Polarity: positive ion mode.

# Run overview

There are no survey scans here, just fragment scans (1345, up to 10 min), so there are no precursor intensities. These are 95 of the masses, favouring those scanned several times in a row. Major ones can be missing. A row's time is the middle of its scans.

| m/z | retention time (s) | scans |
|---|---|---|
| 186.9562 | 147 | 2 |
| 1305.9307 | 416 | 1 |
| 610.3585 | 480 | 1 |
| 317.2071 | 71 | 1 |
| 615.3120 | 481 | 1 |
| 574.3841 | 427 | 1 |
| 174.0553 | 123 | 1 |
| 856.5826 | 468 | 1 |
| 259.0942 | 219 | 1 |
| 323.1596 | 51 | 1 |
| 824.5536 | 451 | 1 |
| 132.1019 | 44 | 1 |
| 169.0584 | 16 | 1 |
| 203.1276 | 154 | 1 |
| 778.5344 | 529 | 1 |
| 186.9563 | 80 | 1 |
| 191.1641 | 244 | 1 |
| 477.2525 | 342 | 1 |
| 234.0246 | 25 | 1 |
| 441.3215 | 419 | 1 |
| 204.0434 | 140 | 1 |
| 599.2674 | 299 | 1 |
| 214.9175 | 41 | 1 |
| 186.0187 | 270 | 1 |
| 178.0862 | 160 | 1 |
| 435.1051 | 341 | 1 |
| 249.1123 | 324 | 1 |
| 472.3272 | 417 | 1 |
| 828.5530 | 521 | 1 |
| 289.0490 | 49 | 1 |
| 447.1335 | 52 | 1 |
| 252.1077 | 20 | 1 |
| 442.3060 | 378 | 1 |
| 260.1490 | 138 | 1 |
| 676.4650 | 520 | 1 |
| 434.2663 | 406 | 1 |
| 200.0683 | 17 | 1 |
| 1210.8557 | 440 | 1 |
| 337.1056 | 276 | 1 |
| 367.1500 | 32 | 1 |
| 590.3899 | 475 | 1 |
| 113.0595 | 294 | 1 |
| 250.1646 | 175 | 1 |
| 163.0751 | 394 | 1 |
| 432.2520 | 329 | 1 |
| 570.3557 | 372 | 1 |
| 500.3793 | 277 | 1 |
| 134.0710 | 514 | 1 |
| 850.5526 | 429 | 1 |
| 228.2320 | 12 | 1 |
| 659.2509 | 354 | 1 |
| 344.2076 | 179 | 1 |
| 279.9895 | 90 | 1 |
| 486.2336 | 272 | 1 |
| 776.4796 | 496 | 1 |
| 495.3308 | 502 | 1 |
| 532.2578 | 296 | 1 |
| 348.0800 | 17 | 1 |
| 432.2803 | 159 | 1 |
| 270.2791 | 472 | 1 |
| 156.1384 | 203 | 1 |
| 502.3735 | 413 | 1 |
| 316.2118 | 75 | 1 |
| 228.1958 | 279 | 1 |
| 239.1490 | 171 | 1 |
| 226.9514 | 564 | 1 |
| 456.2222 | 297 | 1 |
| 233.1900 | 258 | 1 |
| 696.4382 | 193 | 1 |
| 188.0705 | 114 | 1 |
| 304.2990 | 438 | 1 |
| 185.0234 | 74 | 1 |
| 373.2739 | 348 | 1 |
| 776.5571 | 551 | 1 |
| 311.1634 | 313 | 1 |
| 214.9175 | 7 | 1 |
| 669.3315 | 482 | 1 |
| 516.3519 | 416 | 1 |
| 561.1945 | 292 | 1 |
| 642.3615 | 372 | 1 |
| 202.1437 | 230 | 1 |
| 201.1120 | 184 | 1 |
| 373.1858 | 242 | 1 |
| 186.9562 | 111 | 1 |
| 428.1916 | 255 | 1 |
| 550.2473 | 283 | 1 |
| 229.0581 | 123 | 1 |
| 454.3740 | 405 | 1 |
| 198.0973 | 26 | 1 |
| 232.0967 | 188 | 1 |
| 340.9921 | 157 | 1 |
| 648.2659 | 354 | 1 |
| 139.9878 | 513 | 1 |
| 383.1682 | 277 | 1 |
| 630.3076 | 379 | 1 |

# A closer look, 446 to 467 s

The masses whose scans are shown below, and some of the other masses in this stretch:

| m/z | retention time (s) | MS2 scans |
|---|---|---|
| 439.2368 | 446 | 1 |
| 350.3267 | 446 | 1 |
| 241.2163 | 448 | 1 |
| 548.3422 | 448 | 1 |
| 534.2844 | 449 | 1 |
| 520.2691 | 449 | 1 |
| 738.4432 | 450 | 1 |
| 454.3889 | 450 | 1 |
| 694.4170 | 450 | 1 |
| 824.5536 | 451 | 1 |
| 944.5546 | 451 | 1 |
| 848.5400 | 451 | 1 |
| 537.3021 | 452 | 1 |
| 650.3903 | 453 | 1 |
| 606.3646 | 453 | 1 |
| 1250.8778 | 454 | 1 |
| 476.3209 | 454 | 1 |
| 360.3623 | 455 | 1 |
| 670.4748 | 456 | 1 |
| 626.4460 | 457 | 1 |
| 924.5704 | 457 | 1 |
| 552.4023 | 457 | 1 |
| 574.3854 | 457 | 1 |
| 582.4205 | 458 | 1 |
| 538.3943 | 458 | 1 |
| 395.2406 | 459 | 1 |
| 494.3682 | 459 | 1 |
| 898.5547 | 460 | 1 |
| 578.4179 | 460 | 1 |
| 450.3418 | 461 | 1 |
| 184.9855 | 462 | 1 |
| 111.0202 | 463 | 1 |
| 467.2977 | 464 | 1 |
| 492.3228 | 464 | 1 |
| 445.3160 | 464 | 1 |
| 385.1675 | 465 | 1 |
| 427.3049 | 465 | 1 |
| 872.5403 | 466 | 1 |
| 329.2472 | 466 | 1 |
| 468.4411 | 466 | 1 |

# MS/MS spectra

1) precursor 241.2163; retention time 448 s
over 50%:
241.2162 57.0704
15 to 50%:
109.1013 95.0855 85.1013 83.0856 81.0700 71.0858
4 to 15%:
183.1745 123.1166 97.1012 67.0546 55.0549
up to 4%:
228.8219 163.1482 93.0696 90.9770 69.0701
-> The ion is C15H29O2+. Estimated probability 1.00. Class: Fatty Acyls.
Fragment ions:
  55.0549: C4H7+ (C11H22O2 lost)
  57.0704: C4H9+ (C11H20O2 lost)
  67.0546: C5H7+ (C10H22O2 lost)
  69.0701: C5H9+ (C10H20O2 lost)
  71.0858: C5H11+ (C10H18O2 lost)
  81.0700: C6H9+ (C9H20O2 lost)
  83.0856: C6H11+ (C9H18O2 lost)
  85.1013: C6H13+ (C9H16O2 lost)
  95.0855: C7H11+ (C8H18O2 lost)
  97.1012: C7H13+ (C8H16O2 lost)
  109.1013: C8H13+ (C7H16O2 lost)
  123.1166: C9H15+ (C6H14O2 lost)
  183.1745: C12H23O+ (C3H6O lost)
  241.2162: precursor

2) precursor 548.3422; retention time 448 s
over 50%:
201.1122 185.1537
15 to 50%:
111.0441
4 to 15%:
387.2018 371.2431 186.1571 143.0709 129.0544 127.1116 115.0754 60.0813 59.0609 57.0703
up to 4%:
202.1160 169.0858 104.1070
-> Tentative formulas, best first: C27H50NO10+ 0.65. Top candidate: [M+NH4]+ of C27H46O10. Assuming C27H50NO10+: assigned product ions: 387.2018 C19H31O8+, 371.2431 C20H35O6+, 201.1122 C10H17O4+, 185.1537 C11H21O2+, 143.0709 C7H11O3+, 129.0544 C6H9O3+, 127.1116 C8H15O+, 115.0754 C6H11O2+, 111.0441 C6H7O2+, 57.0703 C4H9+.

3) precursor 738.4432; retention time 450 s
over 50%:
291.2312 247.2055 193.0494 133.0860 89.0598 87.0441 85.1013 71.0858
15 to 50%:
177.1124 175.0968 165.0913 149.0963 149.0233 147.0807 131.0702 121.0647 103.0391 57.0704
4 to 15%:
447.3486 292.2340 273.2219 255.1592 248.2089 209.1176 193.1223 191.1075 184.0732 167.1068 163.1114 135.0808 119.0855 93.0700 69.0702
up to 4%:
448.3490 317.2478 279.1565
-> Tentative formulas, best first: C39H64NO12+ 0.53. Assuming C39H64NO12+: assigned product ions: 447.3486 C28H47O4+, 291.2312 C19H31O2+, 273.2219 C19H29O+, 255.1592 C14H23O4+, 247.2055 C17H27O+, 209.1176 C12H17O3+, 193.1223 C12H17O2+, 193.0494 C10H9O4+, 191.1075 C12H15O2+, 177.1124 C8H17O4+, 175.0968 C8H15O4+, 167.1068 C10H15O2+, 165.0913 C10H13O2+, 163.1114 C11H15O+, 149.0963 C10H13O+, 149.0233 C8H5O3+, 147.0807 C10H11O+, 135.0808 C9H11O+, 133.0860 C6H13O3+, 131.0702 C6H11O3+, 121.0647 C8H9O+, 119.0855 C9H11+, 103.0391 C4H7O3+, 93.0700 C7H9+, 89.0598 C4H9O2+, 87.0441 C4H7O2+, 85.1013 C6H13+, 71.0858 C5H11+, 69.0702 C5H9+, 57.0704 C4H9+.

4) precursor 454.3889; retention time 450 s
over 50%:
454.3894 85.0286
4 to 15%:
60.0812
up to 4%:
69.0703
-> The ion is C27H52NO4+. Estimated probability 1.00. Class: Fatty Acyls.
Fragment ions:
  60.0812: C3H10N+
  85.0286: C4H5O2+
  454.3894: precursor

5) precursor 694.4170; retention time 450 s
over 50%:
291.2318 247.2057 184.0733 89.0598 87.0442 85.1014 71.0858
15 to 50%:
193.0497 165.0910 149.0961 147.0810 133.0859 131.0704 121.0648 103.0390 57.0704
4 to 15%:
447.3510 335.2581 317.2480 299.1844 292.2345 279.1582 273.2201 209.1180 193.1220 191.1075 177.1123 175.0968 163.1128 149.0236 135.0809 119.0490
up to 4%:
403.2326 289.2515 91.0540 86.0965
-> Tentative formulas, best first: C37H60NO11+ 0.54. Top candidate: [M+NH4]+ of C37H56O11. Assuming C37H60NO11+: fragments: 335.2581 C21H35O3+, 317.2480 C21H33O2+, 299.1844 C16H27O5+, 291.2318 C19H31O2+, 279.1582 C16H23O4+, 247.2057 C17H27O+, 209.1180 C12H17O3+, 193.1220 C12H17O2+, 193.0497 C10H9O4+, 191.1075 C12H15O2+, 175.0968 C8H15O4+, 165.0910 C10H13O2+, 149.0961 C10H13O+, 149.0236 C8H5O3+, 147.0810 C10H11O+, 135.0809 C9H11O+, 131.0704 C6H11O3+, 121.0648 C8H9O+, 119.0490 C8H7O+, 103.0390 C4H7O3+, 87.0442 C4H7O2+, 85.1014 C6H13+, 71.0858 C5H11+, 57.0704 C4H9+.

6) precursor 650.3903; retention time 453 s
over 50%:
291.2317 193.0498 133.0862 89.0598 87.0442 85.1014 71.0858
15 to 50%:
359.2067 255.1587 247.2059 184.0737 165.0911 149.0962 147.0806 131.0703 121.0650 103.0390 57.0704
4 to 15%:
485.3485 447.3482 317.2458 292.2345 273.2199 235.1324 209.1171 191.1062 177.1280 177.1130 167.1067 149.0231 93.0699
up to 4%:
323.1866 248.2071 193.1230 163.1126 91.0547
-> Tentative formulas, best first: C35H56NO10+ 0.75. Top candidate: [M+NH4]+ of C35H52O10. Assuming C35H56NO10+: assigned product ions: 485.3485 C27H49O7+, 447.3482 C28H47O4+, 359.2067 C18H31O7+, 291.2317 C19H31O2+, 255.1587 C14H23O4+, 247.2059 C17H27O+, 235.1324 C14H19O3+, 209.1171 C12H17O3+, 193.0498 C10H9O4+, 191.1062 C12H15O2+, 177.1280 C12H17O+, 167.1067 C10H15O2+, 165.0911 C10H13O2+, 149.0962 C10H13O+, 149.0231 C8H5O3+, 147.0806 C10H11O+, 131.0703 C6H11O3+, 121.0650 C8H9O+, 103.0390 C4H7O3+, 93.0699 C7H9+, 87.0442 C4H7O2+, 85.1014 C6H13+, 71.0858 C5H11+, 57.0704 C4H9+.

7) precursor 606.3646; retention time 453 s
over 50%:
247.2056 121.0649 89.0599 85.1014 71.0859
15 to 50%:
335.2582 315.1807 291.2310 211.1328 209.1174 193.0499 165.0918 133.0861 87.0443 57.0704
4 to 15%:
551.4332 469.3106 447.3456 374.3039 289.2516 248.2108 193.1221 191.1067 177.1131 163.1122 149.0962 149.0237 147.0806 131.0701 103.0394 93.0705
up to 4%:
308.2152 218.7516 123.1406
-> Tentative formulas, best first: C33H52NO9+ 0.53. Top candidate: [M+NH4]+ of C33H48O9. Assuming C33H52NO9+: fragment formulas: 447.3456 C28H47O4+, 335.2582 C21H35O3+, 315.1807 C16H27O6+, 291.2310 C19H31O2+, 289.2516 C20H33O+, 247.2056 C17H27O+, 211.1328 C12H19O3+, 209.1174 C12H17O3+, 193.1221 C12H17O2+, 193.0499 C10H9O4+, 191.1067 C12H15O2+, 165.0918 C10H13O2+, 163.1122 C11H15O+, 149.0962 C10H13O+, 149.0237 C8H5O3+, 147.0806 C10H11O+, 131.0701 C6H11O3+, 121.0649 C8H9O+, 103.0394 C4H7O3+, 93.0705 C7H9+, 87.0443 C4H7O2+, 85.1014 C6H13+, 71.0859 C5H11+, 57.0704 C4H9+.

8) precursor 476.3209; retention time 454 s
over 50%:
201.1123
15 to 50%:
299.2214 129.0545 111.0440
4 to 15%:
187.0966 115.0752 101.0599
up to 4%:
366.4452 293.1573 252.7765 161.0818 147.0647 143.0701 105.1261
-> Likely formula C24H42O8 ([M+NH4]+, ion C24H46NO8+). Estimated probability 0.99.
Fragment ions:
  101.0599: C5H9O2+
  111.0440: C6H7O2+
  115.0752: C6H11O2+
  129.0545: C6H9O3+
  187.0966: C9H15O4+
  201.1123: C10H17O4+
  299.2214: C17H31O4+ (C7H15NO4 lost)

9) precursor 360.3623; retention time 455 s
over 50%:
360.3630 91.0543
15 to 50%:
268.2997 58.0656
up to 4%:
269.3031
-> The ion is C25H46N+. Estimated probability 1.00.
Fragment ions:
  58.0656: C3H8N+
  91.0543: C7H7+
  268.2997: C18H38N+ (C7H8 lost)
  360.3630: precursor

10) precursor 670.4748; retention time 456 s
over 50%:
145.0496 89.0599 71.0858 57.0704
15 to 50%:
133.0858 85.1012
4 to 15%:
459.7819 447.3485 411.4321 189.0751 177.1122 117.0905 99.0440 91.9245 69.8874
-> By mass alone: 145.0496 C6H9O4+, 133.0858 C6H13O3+, 99.0440 C5H7O2+, 89.0599 C4H9O2+, 85.1012 C6H13+, 71.0858 C5H11+, 57.0704 C4H9+. Often a marker: 133.0858 (polyethylene glycol unit), 89.0599 (polyethylene glycol unit); isomers are possible.

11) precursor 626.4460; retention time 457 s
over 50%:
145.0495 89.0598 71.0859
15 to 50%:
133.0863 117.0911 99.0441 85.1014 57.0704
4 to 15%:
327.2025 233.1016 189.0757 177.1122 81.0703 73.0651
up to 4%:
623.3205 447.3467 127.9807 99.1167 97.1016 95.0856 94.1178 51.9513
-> By mass alone: 145.0495 C6H9O4+, 133.0863 C6H13O3+, 117.0911 C6H13O2+, 99.0441 C5H7O2+, 89.0598 C4H9O2+, 85.1014 C6H13+, 73.0651 C4H9O+, 71.0859 C5H11+, 57.0704 C4H9+. Often a marker: 133.0863 (polyethylene glycol unit), 89.0598 (polyethylene glycol unit); isomers are possible.

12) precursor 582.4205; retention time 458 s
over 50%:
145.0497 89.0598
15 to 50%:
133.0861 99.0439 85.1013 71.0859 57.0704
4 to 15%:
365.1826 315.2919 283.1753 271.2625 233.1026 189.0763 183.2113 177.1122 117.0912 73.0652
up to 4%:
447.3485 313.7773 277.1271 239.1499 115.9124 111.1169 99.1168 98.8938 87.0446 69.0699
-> Likely formula C29H56O10 ([M+NH4]+, ion C29H60NO10+). Estimated probability 0.99.
Fragment ions:
  57.0704: C4H9+
  71.0859: C5H11+
  73.0652: C4H9O+
  85.1013: C6H13+
  89.0598: C4H9O2+
  99.0439: C5H7O2+
  117.0912: C6H13O2+
  133.0861: C6H13O3+
  145.0497: C6H9O4+
  177.1122: C8H17O4+
  183.2113: C13H27+
  189.0763: C8H13O5+
  233.1026: C10H17O6+
  271.2625: C17H35O2+
  283.1753: C12H27O7+
Chance of each structure for C29H56O10 [M+NH4]+:
  CCCCCCCCCCCCCOCCOCCOCCOCCOCCOCCOC(=O)CCC(=O)O (in silico), p=0.20
  other, p=0.80

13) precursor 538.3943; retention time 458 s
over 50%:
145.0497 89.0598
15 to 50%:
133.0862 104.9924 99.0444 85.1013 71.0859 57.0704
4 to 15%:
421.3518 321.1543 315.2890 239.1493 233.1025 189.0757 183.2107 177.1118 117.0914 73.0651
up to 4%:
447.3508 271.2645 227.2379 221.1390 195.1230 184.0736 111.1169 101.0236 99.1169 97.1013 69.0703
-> By mass alone: 145.0497 C6H9O4+, 133.0862 C6H13O3+, 117.0914 C6H13O2+, 99.0444 C5H7O2+, 89.0598 C4H9O2+, 85.1013 C6H13+, 73.0651 C4H9O+, 71.0859 C5H11+, 57.0704 C4H9+. Often a marker: 133.0862 (polyethylene glycol unit), 89.0598 (polyethylene glycol unit); isomers are possible.

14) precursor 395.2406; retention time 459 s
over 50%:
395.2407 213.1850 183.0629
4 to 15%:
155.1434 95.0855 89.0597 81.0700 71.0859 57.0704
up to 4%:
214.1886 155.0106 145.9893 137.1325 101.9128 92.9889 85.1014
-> Ion formula probably C20H36NaO6+. Estimated probability 0.68.
Fragment ions:
  57.0704: C4H9+
  71.0859: C5H11+
  81.0700: C6H9+
  85.1014: C6H13+
  89.0597: C4H9O2+
  95.0855: C7H11+
  155.1434: C10H19O+
  183.0629: C7H12NaO4+
  213.1850: C13H25O2+ (C7H11NaO4 lost)
  395.2407: precursor

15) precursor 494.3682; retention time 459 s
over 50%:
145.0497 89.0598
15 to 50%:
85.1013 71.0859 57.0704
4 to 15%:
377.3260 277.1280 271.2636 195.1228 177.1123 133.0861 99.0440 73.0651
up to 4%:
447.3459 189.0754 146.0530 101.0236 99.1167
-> Likely formula C25H48O8 ([M+NH4]+, ion C25H52NO8+). Estimated probability 0.97.
Fragment ions:
  57.0704: C4H9+
  71.0859: C5H11+
  73.0651: C4H9O+
  85.1013: C6H13+
  89.0598: C4H9O2+
  99.0440: C5H7O2+
  133.0861: C6H13O3+
  145.0497: C6H9O4+
  177.1123: C8H17O4+
  195.1228: C8H19O5+
  271.2636: C17H35O2+
  377.3260: C21H45O5+ (C4H7NO3 lost)
Chance of each structure for C25H48O8 [M+NH4]+:
  CCCCCCCCCCCCCOCCOCCOCCOCCOC(=O)CCC(=O)O (in silico), p=0.22
  other, p=0.78

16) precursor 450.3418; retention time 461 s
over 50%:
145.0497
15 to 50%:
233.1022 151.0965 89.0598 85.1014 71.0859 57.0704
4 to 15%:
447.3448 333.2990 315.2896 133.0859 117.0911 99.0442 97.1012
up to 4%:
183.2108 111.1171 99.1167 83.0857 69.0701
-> Likely formula C23H44O7 ([M+NH4]+, ion C23H48NO7+). Estimated probability 0.97.
Fragment ions:
  57.0704: C4H9+
  71.0859: C5H11+
  85.1014: C6H13+
  89.0598: C4H9O2+
  97.1012: C7H13+
  99.0442: C5H7O2+
  117.0911: C6H13O2+
  133.0859: C6H13O3+
  145.0497: C6H9O4+
  151.0965: C6H15O4+
  233.1022: C10H17O6+
  315.2896: C19H39O3+ (C4H9NO4 lost)
  333.2990: C19H41O4+ (C4H7NO3 lost)
Chance of each structure for C23H44O7 [M+NH4]+:
  CCCCCCCCCCCCCOCCOCCOCCOC(=O)CCC(=O)O (in silico), p=0.21
  other, p=0.79

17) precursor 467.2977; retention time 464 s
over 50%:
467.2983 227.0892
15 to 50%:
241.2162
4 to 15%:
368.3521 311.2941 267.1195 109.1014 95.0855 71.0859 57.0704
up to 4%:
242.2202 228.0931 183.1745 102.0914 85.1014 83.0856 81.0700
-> Tentative formulas, best first: C30H43O2S+ 0.63; C24H44NaO7+ 0.15. Assuming C30H43O2S+: assigned product ions: 267.1195 C18H19S+, 241.2162 C15H29O2+, 227.0892 C15H15S+, 183.1745 C12H23O+, 109.1014 C8H13+, 95.0855 C7H11+, 85.1014 C6H13+, 83.0856 C6H11+, 71.0859 C5H11+, 57.0704 C4H9+.

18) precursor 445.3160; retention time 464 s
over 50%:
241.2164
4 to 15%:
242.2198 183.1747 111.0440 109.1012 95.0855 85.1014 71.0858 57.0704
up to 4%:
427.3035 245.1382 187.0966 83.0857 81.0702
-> Level 4: C24H44O7 | [M+H]+.
Fragment ions:
  57.0704: C4H9+
  71.0858: C5H11+
  85.1014: C6H13+
  95.0855: C7H11+
  109.1012: C8H13+
  111.0440: C6H7O2+
  183.1747: C12H23O+
  241.2164: C15H29O2+

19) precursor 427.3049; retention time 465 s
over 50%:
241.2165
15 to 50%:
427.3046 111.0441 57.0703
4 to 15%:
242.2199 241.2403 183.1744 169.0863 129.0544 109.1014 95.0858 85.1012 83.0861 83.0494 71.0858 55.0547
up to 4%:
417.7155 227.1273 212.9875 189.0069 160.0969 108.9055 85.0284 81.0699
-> Comes out with scan 18, and together they fit one molecule, C24H44O7, as [M+H]+ there and [M+H-H2O]+ here. From this scan alone: Tentative formulas, best first: C24H43O6+ 0.78. Top candidate: [M+H]+ of C24H42O6. Assuming C24H43O6+: assigned product ions: 241.2165 C15H29O2+, 183.1744 C12H23O+, 169.0863 C9H13O3+, 129.0544 C6H9O3+, 111.0441 C6H7O2+, 109.1014 C8H13+, 95.0858 C7H11+, 85.1012 C6H13+, 83.0861 C6H11+, 83.0494 C5H7O+, 71.0858 C5H11+, 57.0703 C4H9+, 55.0547 C4H7+.

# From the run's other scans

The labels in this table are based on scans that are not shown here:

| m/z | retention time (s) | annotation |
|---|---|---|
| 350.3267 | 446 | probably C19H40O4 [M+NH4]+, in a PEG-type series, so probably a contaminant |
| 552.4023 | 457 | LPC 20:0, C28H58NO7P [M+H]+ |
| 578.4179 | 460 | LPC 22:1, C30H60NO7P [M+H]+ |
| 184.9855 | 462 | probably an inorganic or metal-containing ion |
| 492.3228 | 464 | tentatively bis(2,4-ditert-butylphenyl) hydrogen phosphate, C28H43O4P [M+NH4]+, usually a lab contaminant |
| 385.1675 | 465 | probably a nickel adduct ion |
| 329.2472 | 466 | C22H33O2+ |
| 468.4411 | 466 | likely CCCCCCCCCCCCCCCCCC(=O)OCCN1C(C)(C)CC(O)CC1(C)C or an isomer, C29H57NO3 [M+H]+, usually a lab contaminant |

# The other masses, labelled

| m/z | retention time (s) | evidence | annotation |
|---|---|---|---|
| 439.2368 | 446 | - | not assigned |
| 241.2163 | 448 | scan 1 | C15H29O2+ |
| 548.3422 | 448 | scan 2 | not assigned |
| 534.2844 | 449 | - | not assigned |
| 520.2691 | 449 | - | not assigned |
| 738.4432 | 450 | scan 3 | not assigned |
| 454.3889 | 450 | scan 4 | C27H52NO4+ |
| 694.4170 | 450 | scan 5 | not assigned |
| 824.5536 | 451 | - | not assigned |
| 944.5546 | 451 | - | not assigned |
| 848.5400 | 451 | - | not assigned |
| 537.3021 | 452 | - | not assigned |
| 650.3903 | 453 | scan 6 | not assigned |
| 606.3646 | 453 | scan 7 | not assigned |
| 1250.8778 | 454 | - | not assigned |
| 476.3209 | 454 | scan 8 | probably C24H42O8 [M+NH4]+ |
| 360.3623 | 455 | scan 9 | C25H46N+ |
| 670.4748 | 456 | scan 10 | not assigned |
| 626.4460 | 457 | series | probably a PEG-type polymer or detergent, in a series 44.026 Da apart in neutral mass |
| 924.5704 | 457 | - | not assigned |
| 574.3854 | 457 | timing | probably [M+Na]+ of the molecule that gives 552.4023 (LPC 20:0) |
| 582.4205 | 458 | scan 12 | probably C29H56O10 [M+NH4]+, in a PEG-type series, so probably a contaminant |
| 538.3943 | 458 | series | probably a PEG-type polymer or detergent, in a series 44.026 Da apart in neutral mass |
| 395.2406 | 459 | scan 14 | tentatively C20H36NaO6+ |
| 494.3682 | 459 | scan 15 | probably C25H48O8 [M+NH4]+, in a PEG-type series, so probably a contaminant |
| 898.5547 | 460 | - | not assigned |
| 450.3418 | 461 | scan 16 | probably C23H44O7 [M+NH4]+, in a PEG-type series, so probably a contaminant |
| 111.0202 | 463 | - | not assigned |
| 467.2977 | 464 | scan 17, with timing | probably [M+Na]+ of the molecule that gives 445.3160 (C24H44O7) |
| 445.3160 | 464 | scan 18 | probably C24H44O7 [M+H]+ |
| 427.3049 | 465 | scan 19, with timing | probably [M+H-H2O]+ of the molecule that gives 445.3160 (C24H44O7) |
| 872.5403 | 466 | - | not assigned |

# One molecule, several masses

- At 457 s, 2 masses probably come from one molecule, LPC 20:0 (C28H58NO7P): 552.4023 [M+H]+ and 574.3854 [M+Na]+.
- At 464 s, 3 masses probably come from one molecule, C24H44O7: 445.3160 [M+H]+, 467.2977 [M+Na]+ and 427.3049 [M+H-H2O]+.